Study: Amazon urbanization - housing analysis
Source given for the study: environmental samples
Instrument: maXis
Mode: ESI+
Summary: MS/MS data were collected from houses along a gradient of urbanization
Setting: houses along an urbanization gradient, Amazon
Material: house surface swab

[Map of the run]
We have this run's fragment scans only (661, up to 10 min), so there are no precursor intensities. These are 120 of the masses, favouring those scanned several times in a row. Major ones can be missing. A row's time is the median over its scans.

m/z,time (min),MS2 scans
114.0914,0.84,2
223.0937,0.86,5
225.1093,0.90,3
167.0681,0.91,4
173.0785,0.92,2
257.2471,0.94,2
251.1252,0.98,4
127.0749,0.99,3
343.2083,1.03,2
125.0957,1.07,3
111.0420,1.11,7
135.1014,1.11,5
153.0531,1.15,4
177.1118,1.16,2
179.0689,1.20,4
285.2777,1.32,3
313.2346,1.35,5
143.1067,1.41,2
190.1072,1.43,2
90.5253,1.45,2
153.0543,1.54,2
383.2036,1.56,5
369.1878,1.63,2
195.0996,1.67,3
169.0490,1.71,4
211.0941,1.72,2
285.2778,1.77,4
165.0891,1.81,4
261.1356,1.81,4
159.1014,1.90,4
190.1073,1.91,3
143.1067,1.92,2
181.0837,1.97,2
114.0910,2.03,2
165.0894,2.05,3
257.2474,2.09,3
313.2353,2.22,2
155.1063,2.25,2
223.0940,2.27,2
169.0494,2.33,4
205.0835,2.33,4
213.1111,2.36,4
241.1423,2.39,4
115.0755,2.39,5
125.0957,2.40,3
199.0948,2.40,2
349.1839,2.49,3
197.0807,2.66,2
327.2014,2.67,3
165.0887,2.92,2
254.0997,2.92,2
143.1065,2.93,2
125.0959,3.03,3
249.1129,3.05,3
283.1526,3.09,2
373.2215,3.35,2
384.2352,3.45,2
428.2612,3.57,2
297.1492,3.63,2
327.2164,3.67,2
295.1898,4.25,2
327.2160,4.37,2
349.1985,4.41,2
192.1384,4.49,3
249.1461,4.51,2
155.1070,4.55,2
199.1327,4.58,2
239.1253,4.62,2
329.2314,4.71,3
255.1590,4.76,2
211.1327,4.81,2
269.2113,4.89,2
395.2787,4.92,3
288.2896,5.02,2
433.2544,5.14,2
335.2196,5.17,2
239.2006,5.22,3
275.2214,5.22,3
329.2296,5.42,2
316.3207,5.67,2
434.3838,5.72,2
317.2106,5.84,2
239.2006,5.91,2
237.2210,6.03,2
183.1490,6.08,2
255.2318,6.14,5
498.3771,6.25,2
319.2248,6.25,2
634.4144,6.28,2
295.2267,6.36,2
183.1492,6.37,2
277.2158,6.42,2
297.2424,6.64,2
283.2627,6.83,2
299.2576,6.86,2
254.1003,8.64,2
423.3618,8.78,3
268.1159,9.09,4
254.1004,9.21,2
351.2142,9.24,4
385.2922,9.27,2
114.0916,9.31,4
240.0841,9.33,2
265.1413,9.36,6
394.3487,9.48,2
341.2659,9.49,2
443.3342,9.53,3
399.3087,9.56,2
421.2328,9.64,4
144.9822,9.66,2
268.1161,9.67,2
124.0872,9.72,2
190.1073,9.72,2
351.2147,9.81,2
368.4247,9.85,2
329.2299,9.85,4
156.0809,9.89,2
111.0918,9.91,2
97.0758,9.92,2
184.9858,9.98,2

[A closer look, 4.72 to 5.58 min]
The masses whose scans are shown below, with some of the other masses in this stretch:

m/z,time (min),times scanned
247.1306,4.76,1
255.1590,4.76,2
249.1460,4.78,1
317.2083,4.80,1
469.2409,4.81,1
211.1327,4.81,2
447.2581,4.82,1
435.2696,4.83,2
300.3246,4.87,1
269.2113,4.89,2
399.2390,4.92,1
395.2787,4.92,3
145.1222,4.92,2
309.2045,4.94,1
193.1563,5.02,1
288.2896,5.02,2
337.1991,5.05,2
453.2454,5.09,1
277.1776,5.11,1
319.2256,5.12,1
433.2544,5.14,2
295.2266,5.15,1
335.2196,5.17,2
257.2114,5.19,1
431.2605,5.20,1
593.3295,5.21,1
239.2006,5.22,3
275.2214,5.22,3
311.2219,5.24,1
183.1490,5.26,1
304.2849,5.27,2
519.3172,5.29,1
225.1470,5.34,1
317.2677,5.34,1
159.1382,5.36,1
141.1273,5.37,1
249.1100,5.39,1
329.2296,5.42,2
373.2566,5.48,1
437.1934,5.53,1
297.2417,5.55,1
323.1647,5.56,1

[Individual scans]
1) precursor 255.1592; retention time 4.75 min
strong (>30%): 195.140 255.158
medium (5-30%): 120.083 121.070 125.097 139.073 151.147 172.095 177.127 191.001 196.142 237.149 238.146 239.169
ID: Precursor loses H2O to 237.149. Fragment formulas: 237.149 C14H21O3+, 177.127 C12H17O+, 151.147 C11H19+, 125.097 C8H13O+. Ion formula probably C14H23O4+.

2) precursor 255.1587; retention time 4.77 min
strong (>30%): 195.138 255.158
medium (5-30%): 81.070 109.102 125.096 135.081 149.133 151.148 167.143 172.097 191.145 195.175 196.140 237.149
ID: Precursor loses C2H4O2 to 195.138. Ion formula probably C14H23O4+. A better scan would help confirm this.

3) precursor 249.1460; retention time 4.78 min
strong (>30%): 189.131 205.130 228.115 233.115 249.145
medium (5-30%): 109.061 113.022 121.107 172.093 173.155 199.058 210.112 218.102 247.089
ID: Ion formula probably C13H22NaO3+. This ion alone may not settle the call. Much of the strong signal is not assigned to this ion.

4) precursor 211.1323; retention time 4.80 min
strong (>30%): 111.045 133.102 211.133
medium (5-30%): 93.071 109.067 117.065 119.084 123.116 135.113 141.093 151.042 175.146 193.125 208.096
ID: Fragment formulas: 133.102 C10H13+, 119.084 C9H11+, 111.045 C6H7O2+. Ion formula probably C12H19O3+.

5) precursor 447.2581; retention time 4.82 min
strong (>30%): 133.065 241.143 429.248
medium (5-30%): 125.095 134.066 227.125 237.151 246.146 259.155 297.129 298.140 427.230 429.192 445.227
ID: Precursor loses H2O to 429.248. Ion formula probably C20H40NaO9+. The call may need more than this one scan.

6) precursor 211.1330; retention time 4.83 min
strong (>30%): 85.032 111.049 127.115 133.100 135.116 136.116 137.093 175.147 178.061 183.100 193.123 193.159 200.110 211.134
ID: Precursor loses H2O to 193.123. Fragment formulas: 193.123 C12H17O2+, 135.116 C10H15+, 133.100 C10H13+. Ion formula probably C12H19O3+. Much of the strong signal is not assigned to this ion.

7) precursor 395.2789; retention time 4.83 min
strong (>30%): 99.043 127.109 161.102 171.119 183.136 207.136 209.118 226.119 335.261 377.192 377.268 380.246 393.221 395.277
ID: Precursor loses H2O to 377.268. Ion formula probably C23H39O5+. A better scan would help confirm this. Much of the strong signal is not assigned to this ion.

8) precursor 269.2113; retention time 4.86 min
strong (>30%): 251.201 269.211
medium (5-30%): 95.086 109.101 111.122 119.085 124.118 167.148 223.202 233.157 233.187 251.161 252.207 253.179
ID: Precursor loses H2O to 251.201. Ion formula probably C16H29O3+.

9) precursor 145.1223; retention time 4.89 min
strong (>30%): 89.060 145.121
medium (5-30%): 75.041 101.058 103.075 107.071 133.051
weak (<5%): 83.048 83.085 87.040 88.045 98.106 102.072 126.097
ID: Precursor loses C3H6 to 103.075, C4H8 to 89.060. Fragments: 103.075 C5H11O2+, 83.085 C6H11+, 83.048 C5H7O+. C8H17O2+; most likely C8H16O2 as [M+H]+. No structure assigned.
Possible structures for C8H16O2 [M+H]+ (probability): octanoate, CCCCCCCC(=O)O 39% | Methyl heptanoate, CCCCCCC(=O)OC 15% | Hexyl acetate, CCCCCCOC(C)=O 11% | something else 35%

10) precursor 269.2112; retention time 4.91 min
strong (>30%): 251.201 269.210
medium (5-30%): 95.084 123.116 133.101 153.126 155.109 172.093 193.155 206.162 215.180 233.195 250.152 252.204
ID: Precursor loses H2O to 251.201, 3 H2O to 215.180. Fragment formulas: 251.201 C16H27O2+, 215.180 C16H23+, 133.101 C10H13+, 123.116 C9H15+. Ion formula probably C16H29O3+.

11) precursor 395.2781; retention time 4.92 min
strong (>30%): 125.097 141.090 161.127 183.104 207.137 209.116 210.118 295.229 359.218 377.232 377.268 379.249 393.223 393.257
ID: Precursor loses H2O to 377.268. Ion formula probably C23H39O5+. A better scan would help confirm this. Much of the strong signal is not assigned to this ion.

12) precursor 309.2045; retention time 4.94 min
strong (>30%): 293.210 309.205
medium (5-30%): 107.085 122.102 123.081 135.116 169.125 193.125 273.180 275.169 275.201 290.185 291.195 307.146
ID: Precursor loses H2O to 291.195. Ion formula probably C18H29O4+. A better scan would help confirm this.

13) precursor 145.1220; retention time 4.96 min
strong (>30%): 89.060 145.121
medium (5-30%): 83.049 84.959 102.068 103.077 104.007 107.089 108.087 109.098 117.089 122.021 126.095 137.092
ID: Precursor loses C4H8 to 89.060. Ion formula probably C8H17O2+.

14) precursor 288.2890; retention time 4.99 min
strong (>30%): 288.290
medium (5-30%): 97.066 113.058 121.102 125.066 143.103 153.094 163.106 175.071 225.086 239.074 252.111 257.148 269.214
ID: Ion formula probably C17H38NO2+. A better scan would help confirm this.

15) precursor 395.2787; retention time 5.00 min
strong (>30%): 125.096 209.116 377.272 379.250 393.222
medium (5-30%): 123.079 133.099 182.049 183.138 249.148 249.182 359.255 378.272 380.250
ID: Precursor loses 2 H2O to 359.255. Assigned product ions: 379.250 C22H35O5+, 249.148 C15H21O3+, 209.116 C12H17O3+, 183.138 C11H19O2+, 125.096 C8H13O+, 123.079 C8H11O+. Ion formula probably C23H39O5+.

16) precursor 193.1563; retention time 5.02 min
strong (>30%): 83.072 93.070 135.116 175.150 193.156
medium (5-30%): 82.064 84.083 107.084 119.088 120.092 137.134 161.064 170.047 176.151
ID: Fragment formulas: 135.116 C10H15+, 107.084 C8H11+, 93.070 C7H9+. C13H21O+; most likely C13H20O as [M+H]+. No structure assigned.

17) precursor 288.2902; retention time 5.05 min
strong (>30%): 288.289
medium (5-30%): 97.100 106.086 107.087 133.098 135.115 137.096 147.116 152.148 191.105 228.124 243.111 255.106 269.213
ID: Ion formula probably C17H38NO2+. A better scan would help confirm this.

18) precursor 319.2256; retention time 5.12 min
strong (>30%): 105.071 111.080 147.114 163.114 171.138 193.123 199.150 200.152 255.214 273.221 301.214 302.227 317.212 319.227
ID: Precursor loses H2O to 301.214, CH2O2 to 273.221. Fragments: 301.214 C20H29O2+, 273.221 C19H29O+, 193.123 C12H17O2+, 171.138 C10H19O2+. Ion formula probably C20H31O3+.

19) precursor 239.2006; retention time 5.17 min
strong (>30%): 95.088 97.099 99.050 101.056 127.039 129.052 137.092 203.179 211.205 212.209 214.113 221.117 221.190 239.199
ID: Precursor loses H2O to 221.190, CO to 211.205, 2 H2O to 203.179. Fragment formulas: 221.190 C15H25O+, 211.205 C14H27O+, 203.179 C15H23+. Composition C15H27O2+; not identified further. Much of the strong signal is not assigned to this ion.

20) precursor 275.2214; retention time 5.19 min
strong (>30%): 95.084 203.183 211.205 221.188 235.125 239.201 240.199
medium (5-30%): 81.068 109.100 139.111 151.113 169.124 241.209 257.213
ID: Precursor loses 3 H2O to 221.188, CH2O2 + H2O to 211.205. Ion formula probably C15H31O4+.

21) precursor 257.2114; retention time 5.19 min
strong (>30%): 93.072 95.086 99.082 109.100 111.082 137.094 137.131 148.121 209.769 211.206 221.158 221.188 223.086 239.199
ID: Precursor loses H2O to 239.199, CH2O2 to 211.206. Assigned ions: 239.199 C15H27O2+, 211.206 C14H27O+. Composition C15H29O3+; not identified further. Much of the strong signal is not assigned to this ion.

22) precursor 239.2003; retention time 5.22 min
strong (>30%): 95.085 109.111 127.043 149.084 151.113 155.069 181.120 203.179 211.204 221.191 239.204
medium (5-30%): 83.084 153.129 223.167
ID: Precursor loses CO to 211.204, 2 H2O to 203.179. Assigned ions: 221.191 C15H25O+, 203.179 C15H23+, 95.085 C7H11+. Composition C15H27O2+; not identified further. Much of the strong signal is not assigned to this ion.

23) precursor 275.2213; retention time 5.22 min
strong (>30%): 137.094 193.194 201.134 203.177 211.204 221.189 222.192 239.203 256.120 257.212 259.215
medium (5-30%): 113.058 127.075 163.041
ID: Precursor loses 3 H2O to 221.189, CH2O2 + H2O to 211.204. Assigned ions: 257.212 C15H29O3+, 221.189 C15H25O+, 211.204 C14H27O+, 193.194 C14H25+. Ion formula probably C15H31O4+.

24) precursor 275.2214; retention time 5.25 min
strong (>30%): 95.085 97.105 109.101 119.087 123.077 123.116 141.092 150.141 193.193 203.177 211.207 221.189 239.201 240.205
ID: Precursor loses 2 H2O to 239.201, 3 H2O to 221.189. Peaks explained: 239.201 C15H27O2+, 221.189 C15H25O+, 211.207 C14H27O+, 95.085 C7H11+. Ion formula probably C15H31O4+. Much of the strong signal is not assigned to this ion.

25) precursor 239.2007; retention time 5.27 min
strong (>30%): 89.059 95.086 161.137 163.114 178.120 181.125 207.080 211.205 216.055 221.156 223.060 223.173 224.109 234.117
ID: Precursor loses CO to 211.205. Ion formula probably C15H27O2+. Much of the strong signal is not assigned to this ion.

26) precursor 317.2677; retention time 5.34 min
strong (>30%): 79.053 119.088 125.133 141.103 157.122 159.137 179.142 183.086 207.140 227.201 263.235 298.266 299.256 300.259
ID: Precursor loses H2O to 299.256, 3 H2O to 263.235. Fragments: 299.256 C18H35O3+, 157.122 C9H17O2+, 125.133 C9H17+. Ion formula probably C18H37O4+. Much of the strong signal is not assigned to this ion.

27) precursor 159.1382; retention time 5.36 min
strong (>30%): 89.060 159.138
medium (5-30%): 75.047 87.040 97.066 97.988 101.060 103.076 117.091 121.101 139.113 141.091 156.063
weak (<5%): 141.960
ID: Precursor loses C3H6 to 117.091, C4H8 to 103.076. Assigned ions: 117.091 C6H13O2+, 103.076 C5H11O2+, 101.060 C5H9O2+, 97.066 C6H9O+. C9H19O2+; most likely C9H18O2 as [M+H]+. No structure assigned.

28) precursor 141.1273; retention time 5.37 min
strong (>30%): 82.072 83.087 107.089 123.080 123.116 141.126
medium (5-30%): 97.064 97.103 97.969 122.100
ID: Precursor loses H2O to 123.116. Assigned ions: 123.116 C9H15+, 97.064 C6H9O+. Ion formula probably C9H17O+.

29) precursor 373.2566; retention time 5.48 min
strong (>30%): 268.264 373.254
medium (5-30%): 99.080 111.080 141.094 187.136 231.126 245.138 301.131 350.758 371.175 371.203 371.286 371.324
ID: Ion formula probably C18H38NaO6+. This ion alone may not settle the call.

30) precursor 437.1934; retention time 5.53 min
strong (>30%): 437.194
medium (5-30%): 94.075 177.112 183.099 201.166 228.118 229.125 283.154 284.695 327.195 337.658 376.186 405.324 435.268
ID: Ion formula probably C24H30NaO6+. This ion alone may not settle the call.

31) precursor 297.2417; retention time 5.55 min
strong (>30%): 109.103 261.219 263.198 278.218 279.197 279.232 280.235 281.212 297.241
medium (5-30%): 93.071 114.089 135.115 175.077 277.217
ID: Precursor loses H2O to 279.232, 2 H2O to 261.219. Assigned product ions: 281.212 C17H29O3+, 279.232 C18H31O2+, 261.219 C18H29O+, 93.071 C7H9+. Ion formula probably C18H33O3+. Much of the strong signal is not assigned to this ion.

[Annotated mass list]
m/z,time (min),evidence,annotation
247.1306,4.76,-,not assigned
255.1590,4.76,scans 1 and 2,tentatively C14H23O4+
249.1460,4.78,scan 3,tentatively C13H22NaO3+ (the spectrum may be mixed)
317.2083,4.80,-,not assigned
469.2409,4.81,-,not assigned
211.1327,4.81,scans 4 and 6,tentatively C12H19O3+
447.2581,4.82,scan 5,tentatively C20H40NaO9+
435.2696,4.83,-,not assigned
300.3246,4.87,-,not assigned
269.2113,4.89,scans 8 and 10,tentatively C16H29O3+
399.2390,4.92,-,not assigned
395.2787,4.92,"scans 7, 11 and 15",tentatively C23H39O5+ (the spectrum may be mixed)
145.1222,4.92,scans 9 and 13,probably C8H16O2 [M+H]+
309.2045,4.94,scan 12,tentatively C18H29O4+
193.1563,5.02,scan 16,probably C13H20O [M+H]+
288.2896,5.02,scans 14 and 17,tentatively C17H38NO2+
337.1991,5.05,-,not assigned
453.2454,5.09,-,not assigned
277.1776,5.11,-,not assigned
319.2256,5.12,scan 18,tentatively C20H31O3+
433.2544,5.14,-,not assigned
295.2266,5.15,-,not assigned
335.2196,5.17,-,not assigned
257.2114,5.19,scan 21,probably C15H29O3+ (the spectrum may be mixed)
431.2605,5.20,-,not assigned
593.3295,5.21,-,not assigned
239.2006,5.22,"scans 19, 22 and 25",probably C15H27O2+ (the spectrum may be mixed)
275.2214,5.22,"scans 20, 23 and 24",tentatively C15H31O4+
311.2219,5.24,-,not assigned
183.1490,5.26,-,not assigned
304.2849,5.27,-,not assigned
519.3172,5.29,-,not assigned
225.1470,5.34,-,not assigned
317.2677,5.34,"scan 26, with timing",probably [2M+H]+ of the molecule that gives 159.1382 (C9H18O2)
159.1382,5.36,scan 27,probably C9H18O2 [M+H]+
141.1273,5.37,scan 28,tentatively C9H17O+
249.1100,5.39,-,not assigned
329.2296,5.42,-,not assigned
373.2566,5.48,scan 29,tentatively C18H38NaO6+
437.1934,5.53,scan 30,tentatively C24H30NaO6+
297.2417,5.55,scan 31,tentatively C18H33O3+ (the spectrum may be mixed)
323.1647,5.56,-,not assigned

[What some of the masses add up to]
- At 5.36 min, 2 masses probably come from one molecule, C9H18O2: 159.1382 [M+H]+ and 317.2677 [2M+H]+.